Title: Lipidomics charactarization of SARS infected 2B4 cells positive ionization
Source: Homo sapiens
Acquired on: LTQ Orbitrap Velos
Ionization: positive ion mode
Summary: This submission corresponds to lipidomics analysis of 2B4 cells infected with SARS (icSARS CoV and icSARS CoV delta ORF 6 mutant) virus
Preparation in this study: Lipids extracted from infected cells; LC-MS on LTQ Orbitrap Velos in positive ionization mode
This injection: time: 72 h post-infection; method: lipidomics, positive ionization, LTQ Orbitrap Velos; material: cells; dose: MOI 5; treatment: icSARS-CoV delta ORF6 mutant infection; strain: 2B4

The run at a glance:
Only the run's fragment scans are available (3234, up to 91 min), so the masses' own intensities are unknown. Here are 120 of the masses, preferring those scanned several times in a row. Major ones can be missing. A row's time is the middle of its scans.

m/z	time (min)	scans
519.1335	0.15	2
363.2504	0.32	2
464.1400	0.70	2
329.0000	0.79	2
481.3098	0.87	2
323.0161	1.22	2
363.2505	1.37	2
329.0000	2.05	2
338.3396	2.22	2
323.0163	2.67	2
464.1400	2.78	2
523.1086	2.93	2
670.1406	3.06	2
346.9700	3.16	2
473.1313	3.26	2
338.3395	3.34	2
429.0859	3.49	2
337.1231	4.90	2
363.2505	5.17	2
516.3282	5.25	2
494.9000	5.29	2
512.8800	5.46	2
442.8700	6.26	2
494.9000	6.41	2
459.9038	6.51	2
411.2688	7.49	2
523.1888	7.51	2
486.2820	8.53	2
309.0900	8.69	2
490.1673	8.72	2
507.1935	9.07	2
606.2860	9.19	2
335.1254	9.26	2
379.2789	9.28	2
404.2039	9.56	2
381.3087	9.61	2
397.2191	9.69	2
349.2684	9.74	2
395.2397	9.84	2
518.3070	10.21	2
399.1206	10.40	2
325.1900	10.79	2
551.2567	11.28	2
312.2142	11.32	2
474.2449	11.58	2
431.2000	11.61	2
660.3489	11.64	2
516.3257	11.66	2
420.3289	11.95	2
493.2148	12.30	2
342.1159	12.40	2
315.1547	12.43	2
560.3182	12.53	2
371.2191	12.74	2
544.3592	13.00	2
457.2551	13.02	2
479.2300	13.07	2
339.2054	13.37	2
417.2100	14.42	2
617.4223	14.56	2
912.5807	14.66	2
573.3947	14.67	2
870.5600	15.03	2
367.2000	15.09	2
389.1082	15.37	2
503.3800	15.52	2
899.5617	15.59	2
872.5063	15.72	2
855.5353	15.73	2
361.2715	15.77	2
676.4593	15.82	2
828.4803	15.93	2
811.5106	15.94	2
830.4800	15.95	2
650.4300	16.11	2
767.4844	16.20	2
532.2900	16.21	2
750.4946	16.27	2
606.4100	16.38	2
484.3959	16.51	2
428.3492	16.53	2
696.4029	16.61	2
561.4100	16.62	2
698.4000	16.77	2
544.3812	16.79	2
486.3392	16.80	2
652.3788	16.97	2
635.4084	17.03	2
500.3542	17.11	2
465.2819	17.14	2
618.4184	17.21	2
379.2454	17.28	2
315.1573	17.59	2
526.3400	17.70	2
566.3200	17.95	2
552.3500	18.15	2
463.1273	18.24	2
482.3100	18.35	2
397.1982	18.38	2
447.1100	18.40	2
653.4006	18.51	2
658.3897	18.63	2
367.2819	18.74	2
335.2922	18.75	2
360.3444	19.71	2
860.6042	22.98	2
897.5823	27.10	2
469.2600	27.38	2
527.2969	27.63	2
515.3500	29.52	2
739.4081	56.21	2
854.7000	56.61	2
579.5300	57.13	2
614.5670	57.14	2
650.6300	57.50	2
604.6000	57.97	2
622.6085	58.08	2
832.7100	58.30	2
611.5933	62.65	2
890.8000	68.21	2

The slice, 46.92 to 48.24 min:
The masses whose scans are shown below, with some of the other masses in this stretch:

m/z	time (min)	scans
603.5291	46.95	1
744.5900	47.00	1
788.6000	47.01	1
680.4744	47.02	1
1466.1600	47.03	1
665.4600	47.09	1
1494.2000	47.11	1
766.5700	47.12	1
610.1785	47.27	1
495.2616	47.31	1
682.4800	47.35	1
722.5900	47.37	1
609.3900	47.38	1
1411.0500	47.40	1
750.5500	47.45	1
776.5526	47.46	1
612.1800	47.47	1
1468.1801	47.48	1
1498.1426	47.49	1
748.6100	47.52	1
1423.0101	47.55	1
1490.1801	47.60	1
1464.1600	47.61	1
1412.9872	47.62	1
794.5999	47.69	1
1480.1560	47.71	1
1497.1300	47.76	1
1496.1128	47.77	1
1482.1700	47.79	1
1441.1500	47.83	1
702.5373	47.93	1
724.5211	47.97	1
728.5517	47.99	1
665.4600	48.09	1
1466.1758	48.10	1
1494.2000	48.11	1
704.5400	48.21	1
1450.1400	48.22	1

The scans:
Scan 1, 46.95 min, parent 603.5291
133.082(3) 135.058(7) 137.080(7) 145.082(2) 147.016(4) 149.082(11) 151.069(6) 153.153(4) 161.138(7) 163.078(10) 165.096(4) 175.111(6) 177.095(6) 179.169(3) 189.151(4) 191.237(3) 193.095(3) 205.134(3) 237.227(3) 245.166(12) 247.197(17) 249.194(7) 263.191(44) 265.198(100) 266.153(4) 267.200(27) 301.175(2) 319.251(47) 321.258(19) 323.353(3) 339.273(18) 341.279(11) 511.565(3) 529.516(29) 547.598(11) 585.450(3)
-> Tentative composition C39H71O4+. This scan alone may not settle the call.

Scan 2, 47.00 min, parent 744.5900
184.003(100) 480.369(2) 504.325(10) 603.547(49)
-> Tentative composition C42H83NO7P+. This scan alone may not settle the call.

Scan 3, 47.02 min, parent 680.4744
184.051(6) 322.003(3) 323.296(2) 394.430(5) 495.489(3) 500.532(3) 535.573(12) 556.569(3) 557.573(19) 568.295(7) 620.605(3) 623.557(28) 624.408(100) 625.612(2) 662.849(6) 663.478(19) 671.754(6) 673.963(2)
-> Tentative composition C42H67NO4P+. This ion alone may not settle the call. Estimated probability 0.66.
Assigned peaks: 624.408 = C38H59NO4P+ loss of C4H8

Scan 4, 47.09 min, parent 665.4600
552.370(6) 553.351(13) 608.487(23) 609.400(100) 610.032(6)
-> [M+H]+ of C42H63O4P; best candidate, uncertain: Tris(2,4-di-tert-butylphenyl)phosphate, CC(C)(C)c1ccc(OP(=O)(Oc2ccc(C(C)(C)C)cc2C(C)(C)C)Oc2ccc(C(C)(C)C)cc2C(C)(C)C)c(C(C)(C)C)c1. The selected precursor is its M+2 isotope peak. Estimated probability 0.51.

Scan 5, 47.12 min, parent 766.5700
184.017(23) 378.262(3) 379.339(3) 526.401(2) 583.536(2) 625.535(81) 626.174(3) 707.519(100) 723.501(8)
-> Tentative composition C44H81NO7P+. Estimated probability 0.84. Likely class: Glycerophospholipids. This scan alone may not settle the call.
Assigned peaks: 184.017 = C7H7NO3P+

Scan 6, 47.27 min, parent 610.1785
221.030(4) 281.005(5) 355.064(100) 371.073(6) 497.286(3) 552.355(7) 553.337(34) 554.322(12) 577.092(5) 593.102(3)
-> Reads as siloxane background ion. This scan alone may not settle the call. Estimated probability 0.92.

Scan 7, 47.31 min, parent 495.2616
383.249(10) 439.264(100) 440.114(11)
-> Ion formula C30H40O4P+; adduct and structure open. This scan alone may not settle the call. Much of the strong signal is not assigned to this ion.

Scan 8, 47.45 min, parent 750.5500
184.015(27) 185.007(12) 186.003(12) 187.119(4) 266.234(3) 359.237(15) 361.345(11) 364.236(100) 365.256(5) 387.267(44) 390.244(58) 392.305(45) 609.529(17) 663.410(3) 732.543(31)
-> Neutral losses: H2O to 732.543. Tentative formulas, best first: C43H76NO9+, score 0.53. Top candidate: [M+H]+ of C43H75NO9. Assuming C43H76NO9+: peaks explained: 732.543 C43H74NO8+, 387.267 C28H35O+, 364.236 C17H34NO7+, 361.345 C25H45O+, 359.237 C26H31O+, 186.003 C6H4NO6+, 185.007 C7H5O6+.

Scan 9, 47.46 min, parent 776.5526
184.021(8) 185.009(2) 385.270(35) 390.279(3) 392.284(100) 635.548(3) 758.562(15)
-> Tentative composition C45H79NO7P+. This scan alone may not settle the call. Estimated probability 0.69.

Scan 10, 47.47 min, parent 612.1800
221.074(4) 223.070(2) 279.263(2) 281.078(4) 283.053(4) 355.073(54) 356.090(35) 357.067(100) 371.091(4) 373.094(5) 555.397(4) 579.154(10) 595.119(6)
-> Reads as siloxane background ion. This scan alone may not settle the call. Estimated probability 0.93.

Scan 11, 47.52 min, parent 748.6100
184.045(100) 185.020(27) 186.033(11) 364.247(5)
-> Tentative formulas, best first: C42H87NO7P+, score 0.19.

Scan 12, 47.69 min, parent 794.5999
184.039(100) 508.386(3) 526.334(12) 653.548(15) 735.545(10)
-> Tentative composition C46H85NO7P+. This scan alone may not settle the call. Estimated probability 0.78.
Assigned peaks: 184.039 = C11H6NO2+

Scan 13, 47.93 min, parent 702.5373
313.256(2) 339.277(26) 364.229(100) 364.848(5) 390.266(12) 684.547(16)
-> Tentative composition C39H77NO7P+. This scan alone may not settle the call.

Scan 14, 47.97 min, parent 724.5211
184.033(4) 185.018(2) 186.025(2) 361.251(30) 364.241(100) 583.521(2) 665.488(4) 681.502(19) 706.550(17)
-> Tentative composition C41H75NO7P+. This scan alone may not settle the call. Estimated probability 0.73.

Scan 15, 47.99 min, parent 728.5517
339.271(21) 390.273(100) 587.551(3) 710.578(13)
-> Tentative composition C41H79NO7P+. This scan alone may not settle the call. Estimated probability 0.76.
Assigned peaks: 390.273 = C20H41NO4P+

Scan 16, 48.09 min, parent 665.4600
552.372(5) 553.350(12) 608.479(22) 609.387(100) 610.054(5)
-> Tentative composition C42H64O4P+. The selected precursor is its M+2 isotope peak.

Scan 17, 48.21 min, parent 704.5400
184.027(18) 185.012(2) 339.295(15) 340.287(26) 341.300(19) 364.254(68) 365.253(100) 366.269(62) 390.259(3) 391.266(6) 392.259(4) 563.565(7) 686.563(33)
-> Tentative composition C42H74NO7+. This scan alone may not settle the call. Much of the strong signal is not assigned to this ion.

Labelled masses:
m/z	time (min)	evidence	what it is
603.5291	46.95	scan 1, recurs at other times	tentatively C39H71O4+ (perhaps background, or a peak's tail)
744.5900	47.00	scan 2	tentatively C42H83NO7P+
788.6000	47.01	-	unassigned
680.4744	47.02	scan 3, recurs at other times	tentatively C42H67NO4P+ (perhaps background, or a peak's tail)
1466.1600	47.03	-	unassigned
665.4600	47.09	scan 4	perhaps an isotope peak of C42H64O4P+
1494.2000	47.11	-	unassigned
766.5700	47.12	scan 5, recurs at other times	tentatively C44H81NO7P+ (perhaps background, or a peak's tail)
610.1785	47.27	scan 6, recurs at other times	probably a siloxane background ion (perhaps background, or a peak's tail)
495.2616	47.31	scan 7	probably C30H40O4P+ (the spectrum may be mixed)
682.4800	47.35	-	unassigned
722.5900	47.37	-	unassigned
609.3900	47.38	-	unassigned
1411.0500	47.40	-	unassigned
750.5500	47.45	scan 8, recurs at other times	unassigned (perhaps background, or a peak's tail)
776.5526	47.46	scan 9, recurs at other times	tentatively C45H79NO7P+ (perhaps background, or a peak's tail)
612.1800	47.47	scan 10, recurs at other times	probably a siloxane background ion (perhaps background, or a peak's tail)
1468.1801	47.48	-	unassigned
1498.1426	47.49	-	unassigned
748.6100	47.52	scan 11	unassigned
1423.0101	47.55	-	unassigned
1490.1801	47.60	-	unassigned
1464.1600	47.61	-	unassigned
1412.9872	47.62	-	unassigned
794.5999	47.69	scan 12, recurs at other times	tentatively C46H85NO7P+ (perhaps background, or a peak's tail)
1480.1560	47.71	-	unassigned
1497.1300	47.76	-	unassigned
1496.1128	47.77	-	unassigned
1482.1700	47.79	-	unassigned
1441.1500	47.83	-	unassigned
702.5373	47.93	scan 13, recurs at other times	tentatively C39H77NO7P+ (perhaps background, or a peak's tail)
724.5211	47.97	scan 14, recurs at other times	tentatively C41H75NO7P+ (perhaps background, or a peak's tail)
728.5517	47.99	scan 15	tentatively C41H79NO7P+
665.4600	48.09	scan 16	perhaps an isotope peak of C42H64O4P+
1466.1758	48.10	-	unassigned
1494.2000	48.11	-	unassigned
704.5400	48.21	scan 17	tentatively C42H74NO7+ (the spectrum may be mixed)
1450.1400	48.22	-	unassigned